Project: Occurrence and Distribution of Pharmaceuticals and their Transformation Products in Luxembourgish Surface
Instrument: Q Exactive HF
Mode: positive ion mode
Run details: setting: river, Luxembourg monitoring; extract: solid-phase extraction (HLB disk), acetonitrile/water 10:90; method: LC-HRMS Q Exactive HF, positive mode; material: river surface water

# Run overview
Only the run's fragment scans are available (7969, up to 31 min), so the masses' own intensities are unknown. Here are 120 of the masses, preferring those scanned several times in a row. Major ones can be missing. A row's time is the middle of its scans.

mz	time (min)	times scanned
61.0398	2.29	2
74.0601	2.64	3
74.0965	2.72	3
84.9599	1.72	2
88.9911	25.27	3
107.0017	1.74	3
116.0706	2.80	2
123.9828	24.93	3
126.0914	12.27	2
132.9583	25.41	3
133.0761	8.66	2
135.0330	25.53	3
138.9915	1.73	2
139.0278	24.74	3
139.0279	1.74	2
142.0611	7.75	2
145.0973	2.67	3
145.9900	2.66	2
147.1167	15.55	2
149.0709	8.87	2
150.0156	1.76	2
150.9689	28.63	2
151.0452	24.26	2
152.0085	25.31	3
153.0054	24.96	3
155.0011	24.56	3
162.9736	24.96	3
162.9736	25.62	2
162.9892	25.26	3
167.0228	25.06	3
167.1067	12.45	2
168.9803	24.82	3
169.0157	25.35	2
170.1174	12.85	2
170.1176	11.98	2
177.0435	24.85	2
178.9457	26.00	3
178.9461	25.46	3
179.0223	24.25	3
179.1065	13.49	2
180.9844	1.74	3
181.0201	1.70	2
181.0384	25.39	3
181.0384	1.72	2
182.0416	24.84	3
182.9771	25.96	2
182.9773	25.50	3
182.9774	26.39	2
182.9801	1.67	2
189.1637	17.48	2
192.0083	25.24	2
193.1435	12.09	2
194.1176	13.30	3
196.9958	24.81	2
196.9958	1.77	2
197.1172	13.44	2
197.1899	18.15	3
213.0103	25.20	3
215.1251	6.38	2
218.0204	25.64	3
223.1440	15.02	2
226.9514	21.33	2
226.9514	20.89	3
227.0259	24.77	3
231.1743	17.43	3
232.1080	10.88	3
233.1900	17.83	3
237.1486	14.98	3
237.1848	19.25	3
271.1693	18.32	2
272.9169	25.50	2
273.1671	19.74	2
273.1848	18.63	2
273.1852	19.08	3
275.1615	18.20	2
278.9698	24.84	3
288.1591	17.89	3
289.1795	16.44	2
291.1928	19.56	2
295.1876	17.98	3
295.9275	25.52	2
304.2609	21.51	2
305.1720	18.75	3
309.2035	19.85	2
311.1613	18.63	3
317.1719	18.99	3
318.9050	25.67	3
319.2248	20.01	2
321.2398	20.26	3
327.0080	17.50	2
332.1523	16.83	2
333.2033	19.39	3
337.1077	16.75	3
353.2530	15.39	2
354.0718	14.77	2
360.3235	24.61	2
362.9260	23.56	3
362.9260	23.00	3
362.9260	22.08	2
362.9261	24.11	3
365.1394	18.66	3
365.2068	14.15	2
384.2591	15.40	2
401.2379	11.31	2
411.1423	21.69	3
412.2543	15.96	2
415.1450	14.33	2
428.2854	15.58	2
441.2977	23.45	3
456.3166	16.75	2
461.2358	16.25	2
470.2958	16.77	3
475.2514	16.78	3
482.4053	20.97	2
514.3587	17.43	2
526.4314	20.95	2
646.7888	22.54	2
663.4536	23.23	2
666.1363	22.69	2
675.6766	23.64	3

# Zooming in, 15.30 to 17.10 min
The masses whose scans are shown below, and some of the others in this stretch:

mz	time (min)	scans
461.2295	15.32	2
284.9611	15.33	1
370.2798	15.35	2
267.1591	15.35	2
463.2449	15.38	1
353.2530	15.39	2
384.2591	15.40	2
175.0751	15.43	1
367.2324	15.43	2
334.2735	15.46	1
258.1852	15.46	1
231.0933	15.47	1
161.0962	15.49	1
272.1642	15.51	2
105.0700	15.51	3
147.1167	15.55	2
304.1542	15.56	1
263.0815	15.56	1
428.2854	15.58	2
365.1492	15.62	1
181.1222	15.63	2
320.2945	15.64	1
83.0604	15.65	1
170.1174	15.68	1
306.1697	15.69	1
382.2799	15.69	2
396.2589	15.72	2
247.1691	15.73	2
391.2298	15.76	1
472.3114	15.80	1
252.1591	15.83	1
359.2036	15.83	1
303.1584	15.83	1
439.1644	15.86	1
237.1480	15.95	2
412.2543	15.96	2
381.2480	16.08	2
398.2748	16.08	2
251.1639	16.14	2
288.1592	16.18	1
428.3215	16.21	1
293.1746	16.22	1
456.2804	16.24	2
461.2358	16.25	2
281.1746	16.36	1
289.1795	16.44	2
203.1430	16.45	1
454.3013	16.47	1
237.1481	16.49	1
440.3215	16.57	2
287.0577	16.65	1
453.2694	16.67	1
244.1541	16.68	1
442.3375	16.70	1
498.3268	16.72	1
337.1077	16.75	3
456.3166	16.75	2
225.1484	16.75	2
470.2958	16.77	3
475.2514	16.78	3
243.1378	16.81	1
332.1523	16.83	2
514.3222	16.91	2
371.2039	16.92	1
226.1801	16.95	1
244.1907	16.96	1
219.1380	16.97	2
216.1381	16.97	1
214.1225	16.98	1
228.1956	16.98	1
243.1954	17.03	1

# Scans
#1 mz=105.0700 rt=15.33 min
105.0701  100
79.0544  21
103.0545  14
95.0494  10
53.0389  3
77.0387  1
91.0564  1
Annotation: Ion formula C8H9+; adduct and structure open.

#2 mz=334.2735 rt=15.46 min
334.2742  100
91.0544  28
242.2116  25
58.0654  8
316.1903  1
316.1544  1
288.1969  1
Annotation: Ion C21H36NO2+, likely [M]+ of C21H36NO2; structure open. Class: Benzene and substituted derivatives.
Peak formulas, by exact mass:
58.0654 C3H8N+
91.0544 C7H7+
242.2116 C14H28NO2+ (loss of C7H8)
334.2742 C21H36NO2+ (precursor)
Ranked candidates for C21H36NO2 [M]+:
C[N+](C)(CCCCCCCCCCCC(=O)O)Cc1ccccc1 (in silico) 20%
none of these 80%

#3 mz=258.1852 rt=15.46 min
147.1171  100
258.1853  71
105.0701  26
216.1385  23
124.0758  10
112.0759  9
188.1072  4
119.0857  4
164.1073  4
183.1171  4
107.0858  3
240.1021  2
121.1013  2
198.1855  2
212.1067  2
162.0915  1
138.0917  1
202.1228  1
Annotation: Ion formula C17H24NO+; adduct and structure open.
Peak formulas, by exact mass:
105.0701 C8H9+
112.0759 C6H10NO+
119.0857 C9H11+
124.0758 C7H10NO+
147.1171 C11H15+
164.1073 C10H14NO+ (loss of C7H10)
188.1072 C12H14NO+ (loss of C5H10)
216.1385 C14H18NO+ (loss of C3H6)
258.1853 C17H24NO+ (precursor)

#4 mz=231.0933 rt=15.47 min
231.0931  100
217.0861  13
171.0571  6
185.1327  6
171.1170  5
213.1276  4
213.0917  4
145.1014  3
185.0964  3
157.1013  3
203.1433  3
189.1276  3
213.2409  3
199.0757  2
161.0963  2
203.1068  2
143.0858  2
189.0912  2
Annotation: Fragments with one fitting formula: 171.1170 C13H15+, 157.1013 C12H13+, 145.1014 C11H13+, 143.0858 C11H11+. No formula scored well. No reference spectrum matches.

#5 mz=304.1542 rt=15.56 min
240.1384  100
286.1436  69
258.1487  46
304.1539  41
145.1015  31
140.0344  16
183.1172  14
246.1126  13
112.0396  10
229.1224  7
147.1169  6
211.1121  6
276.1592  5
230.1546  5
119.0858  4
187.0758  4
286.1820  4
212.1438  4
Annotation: Ion formula C17H22NO4+; adduct and structure open.
Peak formulas, by exact mass:
112.0396 C5H6NO2+
119.0858 C9H11+
140.0344 C6H6NO3+
145.1015 C11H13+
147.1169 C11H15+
183.1172 C14H15+
187.0758 C12H11O2+
211.1121 C15H15O+ (loss of C2H7NO3)
212.1438 C15H18N+ (loss of C2H4O4)
229.1224 C15H17O2+ (loss of C2H5NO2)
230.1546 C15H20NO+ (loss of C2H2O3)
240.1384 C16H18NO+ (loss of CH2O2 + H2O)
246.1126 C14H16NO3+ (loss of C3H6O)
258.1487 C16H20NO2+ (loss of CH2O2)
276.1592 C16H22NO3+ (loss of CO)
286.1436 C17H20NO3+ (loss of H2O)
304.1539 C17H22NO4+ (precursor)

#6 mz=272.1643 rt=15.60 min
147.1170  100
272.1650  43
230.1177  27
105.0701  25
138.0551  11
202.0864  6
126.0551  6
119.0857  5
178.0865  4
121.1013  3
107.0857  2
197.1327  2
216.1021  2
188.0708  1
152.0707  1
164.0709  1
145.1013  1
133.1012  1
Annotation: Ion formula C17H22NO2+; adduct and structure open.
Peak formulas, by exact mass:
105.0701 C8H9+
119.0857 C9H11+
126.0551 C6H8NO2+
138.0551 C7H8NO2+
147.1170 C11H15+
202.0864 C12H12NO2+ (loss of C5H10)
230.1177 C14H16NO2+ (loss of C3H6)
272.1650 C17H22NO2+ (precursor)

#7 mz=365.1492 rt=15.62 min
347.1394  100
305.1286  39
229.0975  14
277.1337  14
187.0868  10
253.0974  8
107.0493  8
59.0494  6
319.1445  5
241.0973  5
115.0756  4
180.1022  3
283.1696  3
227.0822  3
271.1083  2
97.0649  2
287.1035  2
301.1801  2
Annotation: Ion C21H21N2O4+, likely [M+H]+ of C21H20N2O4; structure open.
Peak formulas, by exact mass:
59.0494 C3H7O+
107.0493 C7H7O+
115.0756 C6H11O2+
187.0868 C11H11N2O+
229.0975 C13H13N2O2+
241.0973 C14H13N2O2+
253.0974 C15H13N2O2+
277.1337 C18H17N2O+ (loss of C3H4O3)
305.1286 C19H17N2O2+ (loss of C2H4O2)
319.1445 C20H19N2O2+ (loss of CH2O2)
347.1394 C21H19N2O3+ (loss of H2O)

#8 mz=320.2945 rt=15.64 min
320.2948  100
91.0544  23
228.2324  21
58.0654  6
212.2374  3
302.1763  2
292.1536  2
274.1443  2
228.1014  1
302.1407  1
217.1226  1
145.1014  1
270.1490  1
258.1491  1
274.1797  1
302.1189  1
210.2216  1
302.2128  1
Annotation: Ion C21H38NO+, likely [M]+ of C21H38NO; structure open.
Peak formulas, by exact mass:
58.0654 C3H8N+
91.0544 C7H7+
145.1014 C11H13+
212.2374 C14H30N+
228.2324 C14H30NO+ (loss of C7H8)
320.2948 C21H38NO+ (precursor)
Ranked candidates for C21H38NO [M]+:
benzyl-(12-hydroxydodecyl)-dimethylazanium, C[N+](C)(CCCCCCCCCCCCO)Cc1ccccc1 48%
benzyl-(2-hydroxydodecyl)-dimethylazanium, CCCCCCCCCCC(O)C[N+](C)(C)Cc1ccccc1 12%
benzyl-(11-hydroxydodecyl)-dimethylazanium, CC(O)CCCCCCCCCC[N+](C)(C)Cc1ccccc1 10%
none of these 30%

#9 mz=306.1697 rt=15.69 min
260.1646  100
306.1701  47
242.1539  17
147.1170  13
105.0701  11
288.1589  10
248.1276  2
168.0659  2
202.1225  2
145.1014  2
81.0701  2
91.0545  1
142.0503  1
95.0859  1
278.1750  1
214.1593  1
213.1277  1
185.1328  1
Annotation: Ion C17H24NO4+, likely [M+H]+ of C17H23NO4; structure open.
Peak formulas, by exact mass:
105.0701 C8H9+
147.1170 C11H15+
242.1539 C16H20NO+ (loss of CH2O2 + H2O)
260.1646 C16H22NO2+ (loss of CH2O2)
288.1589 C17H22NO3+ (loss of H2O)
306.1701 C17H24NO4+ (precursor)

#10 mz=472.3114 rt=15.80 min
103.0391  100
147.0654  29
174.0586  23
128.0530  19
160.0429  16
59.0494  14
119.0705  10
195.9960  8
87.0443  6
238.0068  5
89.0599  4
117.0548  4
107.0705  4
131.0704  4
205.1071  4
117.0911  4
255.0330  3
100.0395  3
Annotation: Ion C21H46NO10+, likely [M+NH4]+ of C21H42O10; structure open.
Peak formulas, by exact mass:
59.0494 C3H7O+
87.0443 C4H7O2+
89.0599 C4H9O2+
103.0391 C4H7O3+
117.0548 C5H9O3+
119.0705 C5H11O3+
147.0654 C6H11O4+
Ranked candidates for C21H42O10 [M+NH4]+:
COCCOCCOCCOCCOCCOCCOCCOCC(=O)OC(C)(C)C 11%
none of these 89%

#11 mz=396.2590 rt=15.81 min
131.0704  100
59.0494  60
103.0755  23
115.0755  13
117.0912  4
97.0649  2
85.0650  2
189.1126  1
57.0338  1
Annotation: Ion C18H38NO8+, likely [M+NH4]+ of C18H34O8; structure open.
Peak formulas, by exact mass:
59.0494 C3H7O+
103.0755 C5H11O2+
115.0755 C6H11O2+
131.0704 C6H11O3+

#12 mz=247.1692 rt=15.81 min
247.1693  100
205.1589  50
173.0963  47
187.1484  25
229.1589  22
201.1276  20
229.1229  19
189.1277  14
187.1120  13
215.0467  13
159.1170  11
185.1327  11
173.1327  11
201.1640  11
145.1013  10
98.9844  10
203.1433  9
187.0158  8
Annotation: Ion formula C16H23O2+; adduct and structure open.
Peak formulas, by exact mass:
145.1013 C11H13+
159.1170 C12H15+ (loss of C4H8O2)
173.0963 C12H13O+ (loss of C4H10O)
173.1327 C13H17+ (loss of C3H6O2)
185.1327 C14H17+ (loss of C2H6O2)
187.1120 C13H15O+ (loss of C3H8O)
187.1484 C14H19+ (loss of C2H4O2)
189.1277 C13H17O+ (loss of C3H6O)
201.1276 C14H17O+ (loss of C2H6O)
201.1640 C15H21+ (loss of CH2O2)
203.1433 C14H19O+ (loss of C2H4O)
205.1589 C14H21O+ (loss of C2H2O)
229.1589 C16H21O+ (loss of H2O)
247.1693 C16H23O2+ (precursor)

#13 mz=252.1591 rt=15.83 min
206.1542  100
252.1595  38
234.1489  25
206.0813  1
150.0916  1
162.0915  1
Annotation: Ion C14H22NO3+, likely [M+H]+ of C14H21NO3; structure open.
Peak formulas, by exact mass:
206.1542 C13H20NO+ (loss of CH2O2)
234.1489 C14H20NO2+ (loss of H2O)
252.1595 C14H22NO3+ (precursor)
Ranked candidates for C14H21NO3 [M+H]+:
CC(C)CC(NCCc1ccc(O)cc1)C(=O)O 10%
8-(5-hydroxy-6-methyl-2-pyridinyl)octanoic acid, Cc1nc(CCCCCCCC(=O)O)ccc1O 6%
2-[(2-hydroxy-2-phenylethyl)amino]-4-methylpentanoic acid, CC(C)CC(NCC(O)c1ccccc1)C(=O)O 5%
none of these 79%

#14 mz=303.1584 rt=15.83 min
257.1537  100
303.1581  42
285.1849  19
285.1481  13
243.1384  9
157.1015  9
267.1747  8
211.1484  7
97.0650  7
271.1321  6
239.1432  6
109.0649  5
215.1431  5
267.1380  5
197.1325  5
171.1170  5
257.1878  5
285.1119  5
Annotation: Ion formula C18H23O4+; adduct and structure open.
Peak formulas, by exact mass:
97.0650 C6H9O+
109.0649 C7H9O+
157.1015 C12H13+
171.1170 C13H15+
197.1325 C15H17+
211.1484 C16H19+ (loss of C2H4O4)
215.1431 C15H19O+ (loss of C3H4O3)
239.1432 C17H19O+ (loss of CH2O2 + H2O)
243.1384 C16H19O2+ (loss of C2H4O2)
257.1537 C17H21O2+ (loss of CH2O2)
267.1380 C18H19O2+ (loss of 2 H2O)
285.1481 C18H21O3+ (loss of H2O)
303.1581 C18H23O4+ (precursor)

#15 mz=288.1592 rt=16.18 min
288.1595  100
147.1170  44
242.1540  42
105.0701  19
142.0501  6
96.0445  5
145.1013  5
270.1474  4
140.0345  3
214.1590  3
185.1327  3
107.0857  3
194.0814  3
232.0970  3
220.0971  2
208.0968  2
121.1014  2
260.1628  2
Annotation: Ion C17H22NO3+, likely [M+H]+ of C17H21NO3; structure open.
Peak formulas, by exact mass:
96.0445 C5H6NO+
105.0701 C8H9+
107.0857 C8H11+
121.1014 C9H13+
140.0345 C6H6NO3+
142.0501 C6H8NO3+
145.1013 C11H13+
147.1170 C11H15+
185.1327 C14H17+
194.0814 C10H12NO3+ (loss of C7H10)
208.0968 C11H14NO3+ (loss of C6H8)
214.1590 C15H20N+ (loss of C2H2O3)
220.0971 C12H14NO3+ (loss of C5H8)
232.0970 C13H14NO3+ (loss of C4H8)
242.1540 C16H20NO+ (loss of CH2O2)
288.1595 C17H22NO3+ (precursor)

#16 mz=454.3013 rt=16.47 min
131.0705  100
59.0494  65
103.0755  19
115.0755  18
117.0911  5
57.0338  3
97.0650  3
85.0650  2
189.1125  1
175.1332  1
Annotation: Ion formula probably C21H44NO9+.
Peak formulas, by exact mass:
59.0494 C3H7O+
103.0755 C5H11O2+
115.0755 C6H11O2+
117.0911 C6H13O2+
131.0705 C6H11O3+

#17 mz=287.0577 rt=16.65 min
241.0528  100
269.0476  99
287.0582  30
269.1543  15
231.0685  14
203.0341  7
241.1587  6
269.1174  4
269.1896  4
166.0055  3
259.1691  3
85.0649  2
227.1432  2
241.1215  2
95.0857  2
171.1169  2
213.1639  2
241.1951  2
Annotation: [M+H]+ of Oxazepam (C15H11ClN2O2); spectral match. O=C1Nc2ccc(Cl)cc2C(c2ccccc2)=NC1O.
Peak formulas, by exact mass:
166.0055 C8H5ClNO+
231.0685 C13H12ClN2+ (loss of C2O2)
241.0528 C14H10ClN2+ (loss of CH2O2)
269.0476 C15H10ClN2O+ (loss of H2O)
287.0582 C15H12ClN2O2+ (precursor)

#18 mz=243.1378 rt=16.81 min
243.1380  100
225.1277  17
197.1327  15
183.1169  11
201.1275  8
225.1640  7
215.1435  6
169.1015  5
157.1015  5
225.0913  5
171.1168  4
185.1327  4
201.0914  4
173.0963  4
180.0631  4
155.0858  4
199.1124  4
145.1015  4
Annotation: Ion formula C16H19O2+; adduct and structure open.
Peak formulas, by exact mass:
145.1015 C11H13+ (loss of C5H6O2)
155.0858 C12H11+ (loss of C4H8O2)
157.1015 C12H13+ (loss of C4H6O2)
169.1015 C13H13+ (loss of C3H6O2)
171.1168 C13H15+ (loss of C3H4O2)
173.0963 C12H13O+ (loss of C4H6O)
183.1169 C14H15+ (loss of C2H4O2)
185.1327 C14H17+ (loss of C2H2O2)
197.1327 C15H17+ (loss of CH2O2)
199.1124 C14H15O+ (loss of C2H4O)
201.0914 C13H13O2+ (loss of C3H6)
201.1275 C14H17O+ (loss of C2H2O)
215.1435 C15H19O+ (loss of CO)
225.1277 C16H17O+ (loss of H2O)
243.1380 C16H19O2+ (precursor)

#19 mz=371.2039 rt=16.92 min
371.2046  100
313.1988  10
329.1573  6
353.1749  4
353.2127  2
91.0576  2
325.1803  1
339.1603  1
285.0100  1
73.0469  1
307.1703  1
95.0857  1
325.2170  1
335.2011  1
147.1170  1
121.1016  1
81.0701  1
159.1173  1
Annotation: Ion C17H32NaO7+, likely [M+Na]+ of C17H32O7; structure open. Another ion of the same compound would help confirm this.
Peak formulas, by exact mass:
81.0701 C6H9+
95.0857 C7H11+
121.1016 C9H13+
147.1170 C11H15+
159.1173 C12H15+
313.1988 C15H30NaO5+ (loss of C2H2O2)
329.1573 C14H26NaO7+ (loss of C3H6)
371.2046 C17H32NaO7+ (precursor)

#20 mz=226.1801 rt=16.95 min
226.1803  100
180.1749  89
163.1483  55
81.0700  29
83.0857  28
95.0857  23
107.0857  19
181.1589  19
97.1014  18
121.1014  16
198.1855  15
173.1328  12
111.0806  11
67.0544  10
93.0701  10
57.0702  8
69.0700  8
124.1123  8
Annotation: Ion formula C13H24NO2+; adduct and structure open.
Peak formulas, by exact mass:
57.0702 C4H9+
67.0544 C5H7+
69.0700 C5H9+
81.0700 C6H9+
83.0857 C6H11+
93.0701 C7H9+
95.0857 C7H11+
97.1014 C7H13+
107.0857 C8H11+
111.0806 C7H11O+
121.1014 C9H13+
124.1123 C8H14N+
163.1483 C12H19+ (loss of CH5NO2)
173.1328 C13H17+ (loss of 2 H2O + NH3)
180.1749 C12H22N+ (loss of CH2O2)
181.1589 C12H21O+ (loss of CH3NO)
198.1855 C12H24NO+ (loss of CO)
226.1803 C13H24NO2+ (precursor)

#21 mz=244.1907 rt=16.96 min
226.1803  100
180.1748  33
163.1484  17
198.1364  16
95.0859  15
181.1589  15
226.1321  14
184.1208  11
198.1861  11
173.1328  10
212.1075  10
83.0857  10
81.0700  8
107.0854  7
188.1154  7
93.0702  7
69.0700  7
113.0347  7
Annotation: Tentatively N-Undecanoylglycine, CCCCCCCCCCC(=O)NCC(=O)O or a related isomer (C13H25NO3, [M+H]+). Class: Carboxylic acids and derivatives.
Peak formulas, by exact mass:
69.0700 C5H9+
81.0700 C6H9+
83.0857 C6H11+
93.0702 C7H9+
95.0859 C7H11+
107.0854 C8H11+
163.1484 C12H19+
173.1328 C13H17+
180.1748 C12H22N+ (loss of CH2O2 + H2O)
181.1589 C12H21O+ (loss of CH5NO2)
198.1861 C12H24NO+ (loss of CH2O2)
226.1803 C13H24NO2+ (loss of H2O)

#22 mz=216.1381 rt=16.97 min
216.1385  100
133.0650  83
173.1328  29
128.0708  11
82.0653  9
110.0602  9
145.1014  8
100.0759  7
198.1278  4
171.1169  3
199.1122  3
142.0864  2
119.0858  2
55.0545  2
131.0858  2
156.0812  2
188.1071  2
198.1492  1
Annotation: Ion C14H18NO+, likely [M+H]+ of C14H17NO; structure open.
Peak formulas, by exact mass:
82.0653 C5H8N+
100.0759 C5H10NO+
110.0602 C6H8NO+
133.0650 C9H9O+ (loss of C5H9N)
145.1014 C11H13+ (loss of C3H5NO)
171.1169 C13H15+ (loss of CH3NO)
173.1328 C13H17+ (loss of HNCO)
198.1278 C14H16N+ (loss of H2O)
216.1385 C14H18NO+ (precursor)

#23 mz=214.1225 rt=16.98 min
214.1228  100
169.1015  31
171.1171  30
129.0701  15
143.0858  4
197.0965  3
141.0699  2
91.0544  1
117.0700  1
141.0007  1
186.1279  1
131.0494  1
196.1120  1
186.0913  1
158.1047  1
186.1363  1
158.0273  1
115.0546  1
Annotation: Ion formula C14H16NO+; adduct and structure open.
Peak formulas, by exact mass:
129.0701 C10H9+ (loss of C4H7NO)
141.0699 C11H9+ (loss of C3H7NO)
143.0858 C11H11+ (loss of C3H5NO)
169.1015 C13H13+ (loss of CH3NO)
171.1171 C13H15+ (loss of HNCO)
197.0965 C14H13O+ (loss of NH3)
214.1228 C14H16NO+ (precursor)

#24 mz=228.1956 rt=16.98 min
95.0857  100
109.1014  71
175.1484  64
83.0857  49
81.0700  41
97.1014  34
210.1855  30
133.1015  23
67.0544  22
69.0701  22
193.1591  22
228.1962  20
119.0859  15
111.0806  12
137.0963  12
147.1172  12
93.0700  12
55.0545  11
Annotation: Ion formula C13H26NO2+; adduct and structure open.
Peak formulas, by exact mass:
55.0545 C4H7+
67.0544 C5H7+
69.0701 C5H9+
81.0700 C6H9+
83.0857 C6H11+
93.0700 C7H9+
95.0857 C7H11+
97.1014 C7H13+
109.1014 C8H13+
111.0806 C7H11O+
119.0859 C9H11+
133.1015 C10H13+
147.1172 C11H15+
175.1484 C13H19+ (loss of 2 H2O + NH3)
193.1591 C13H21O+ (loss of H2O + NH3)
210.1855 C13H24NO+ (loss of H2O)
228.1962 C13H26NO2+ (precursor)

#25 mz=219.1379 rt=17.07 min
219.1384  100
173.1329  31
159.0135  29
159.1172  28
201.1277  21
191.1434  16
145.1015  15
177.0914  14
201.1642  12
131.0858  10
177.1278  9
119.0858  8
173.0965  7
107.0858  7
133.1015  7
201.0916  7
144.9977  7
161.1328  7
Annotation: Ion formula C14H19O2+; adduct and structure open.
Peak formulas, by exact mass:
107.0858 C8H11+
119.0858 C9H11+
131.0858 C10H11+ (loss of C4H8O2)
133.1015 C10H13+ (loss of C4H6O2)
145.1015 C11H13+ (loss of C3H6O2)
159.1172 C12H15+ (loss of C2H4O2)
161.1328 C12H17+ (loss of C2H2O2)
173.0965 C12H13O+ (loss of C2H6O)
173.1329 C13H17+ (loss of CH2O2)
177.0914 C11H13O2+ (loss of C3H6)
177.1278 C12H17O+ (loss of C2H2O)
191.1434 C13H19O+ (loss of CO)
201.1277 C14H17O+ (loss of H2O)
219.1384 C14H19O2+ (precursor)

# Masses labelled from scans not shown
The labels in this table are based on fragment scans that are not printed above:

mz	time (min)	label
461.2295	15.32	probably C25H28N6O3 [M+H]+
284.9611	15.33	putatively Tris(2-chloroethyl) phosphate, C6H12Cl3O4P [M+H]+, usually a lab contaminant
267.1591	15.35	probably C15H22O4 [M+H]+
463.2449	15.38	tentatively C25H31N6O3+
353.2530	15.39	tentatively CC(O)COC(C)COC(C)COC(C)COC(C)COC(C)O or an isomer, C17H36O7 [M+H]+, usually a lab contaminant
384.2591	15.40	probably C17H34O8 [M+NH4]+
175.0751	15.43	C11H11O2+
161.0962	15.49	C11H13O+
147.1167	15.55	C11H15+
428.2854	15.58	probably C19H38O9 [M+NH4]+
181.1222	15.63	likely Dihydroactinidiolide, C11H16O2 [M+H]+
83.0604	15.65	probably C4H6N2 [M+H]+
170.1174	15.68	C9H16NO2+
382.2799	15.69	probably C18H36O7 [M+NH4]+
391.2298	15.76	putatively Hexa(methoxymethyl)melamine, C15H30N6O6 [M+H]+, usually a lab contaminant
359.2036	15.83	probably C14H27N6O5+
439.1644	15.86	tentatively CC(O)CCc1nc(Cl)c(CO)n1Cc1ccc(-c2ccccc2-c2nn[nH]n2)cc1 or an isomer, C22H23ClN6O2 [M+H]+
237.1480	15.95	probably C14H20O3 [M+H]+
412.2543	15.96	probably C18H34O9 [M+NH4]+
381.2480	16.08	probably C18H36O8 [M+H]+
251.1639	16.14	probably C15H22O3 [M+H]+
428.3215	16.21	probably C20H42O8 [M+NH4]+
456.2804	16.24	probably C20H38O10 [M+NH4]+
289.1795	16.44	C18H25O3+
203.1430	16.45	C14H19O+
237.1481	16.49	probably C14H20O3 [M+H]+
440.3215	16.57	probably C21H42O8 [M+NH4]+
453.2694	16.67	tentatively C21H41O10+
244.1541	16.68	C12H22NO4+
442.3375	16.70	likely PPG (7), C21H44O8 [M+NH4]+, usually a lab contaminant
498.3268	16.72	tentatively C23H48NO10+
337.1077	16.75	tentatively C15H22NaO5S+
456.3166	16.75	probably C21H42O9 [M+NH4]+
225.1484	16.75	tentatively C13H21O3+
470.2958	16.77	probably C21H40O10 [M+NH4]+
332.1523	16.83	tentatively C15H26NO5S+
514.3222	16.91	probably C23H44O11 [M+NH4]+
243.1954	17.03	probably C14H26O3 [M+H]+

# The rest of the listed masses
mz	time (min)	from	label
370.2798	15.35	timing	probably [M+NH4]+ of the molecule that gives 353.2530 (tentatively CC(O)COC(C)COC(C)COC(C)COC(C)COC(C)O or an isomer), usually a lab contaminant
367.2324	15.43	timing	probably [M+H]+ of the molecule that gives 384.2591 (C17H34O8)
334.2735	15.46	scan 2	probably C21H36NO2 [M]+
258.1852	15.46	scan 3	C17H24NO+
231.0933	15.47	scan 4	unknown
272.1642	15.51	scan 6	C17H22NO2+
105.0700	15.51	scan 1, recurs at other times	probably C8H9+ (perhaps background, or a peak's tail)
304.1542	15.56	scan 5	C17H22NO4+
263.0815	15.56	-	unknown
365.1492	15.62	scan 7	probably C21H20N2O4 [M+H]+
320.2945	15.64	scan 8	probably C21H38NO [M]+
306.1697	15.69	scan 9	probably C17H23NO4 [M+H]+
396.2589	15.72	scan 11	probably C18H34O8 [M+NH4]+
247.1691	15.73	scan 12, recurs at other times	C16H23O2+ (perhaps background, or a peak's tail)
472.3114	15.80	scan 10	probably C21H42O10 [M+NH4]+
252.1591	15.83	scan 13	probably C14H21NO3 [M+H]+
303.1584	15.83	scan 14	C18H23O4+
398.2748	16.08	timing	probably [M+NH4]+ of the molecule that gives 381.2480 (C18H36O8)
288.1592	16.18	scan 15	probably C17H21NO3 [M+H]+
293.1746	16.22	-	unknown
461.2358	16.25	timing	probably [M+Na]+ of the molecule that gives 456.2804 (C20H38O10)
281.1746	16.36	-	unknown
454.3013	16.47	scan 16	tentatively C21H44NO9+
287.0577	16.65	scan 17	putatively Oxazepam, C15H11ClN2O2 [M+H]+
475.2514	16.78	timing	probably [M+Na]+ of the molecule that gives 470.2958 (C21H40O10)
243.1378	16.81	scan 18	C16H19O2+
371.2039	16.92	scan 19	probably C17H32O7 [M+Na]+
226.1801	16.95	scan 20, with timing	probably [M+H-H2O]+ of the molecule that gives 244.1907 (tentatively N-Undecanoylglycine or an isomer)
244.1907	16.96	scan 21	tentatively N-Undecanoylglycine or an isomer, C13H25NO3 [M+H]+
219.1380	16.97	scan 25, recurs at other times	C14H19O2+ (perhaps background, or a peak's tail)
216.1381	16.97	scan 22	probably C14H17NO [M+H]+
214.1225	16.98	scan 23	C14H16NO+
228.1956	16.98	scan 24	C13H26NO2+

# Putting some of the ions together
- At 15.39 min, 2 masses probably come from one molecule, tentatively CC(O)COC(C)COC(C)COC(C)COC(C)COC(C)O or an isomer (C17H36O7), usually a lab contaminant: 353.2530 [M+H]+ and 370.2798 [M+NH4]+.
- At 15.40 min, 2 masses probably come from one molecule, C17H34O8: 384.2591 [M+NH4]+ and 367.2324 [M+H]+.
- At 16.08 min, 2 masses probably come from one molecule, C18H36O8: 381.2480 [M+H]+ and 398.2748 [M+NH4]+.
- At 16.24 min, 2 masses probably come from one molecule, C20H38O10: 456.2804 [M+NH4]+ and 461.2358 [M+Na]+.
- At 16.77 min, 2 masses probably come from one molecule, C21H40O10: 470.2958 [M+NH4]+ and 475.2514 [M+Na]+.
- At 16.96 min, 2 masses probably come from one molecule, tentatively N-Undecanoylglycine or an isomer (C13H25NO3): 244.1907 [M+H]+ and 226.1801 [M+H-H2O]+.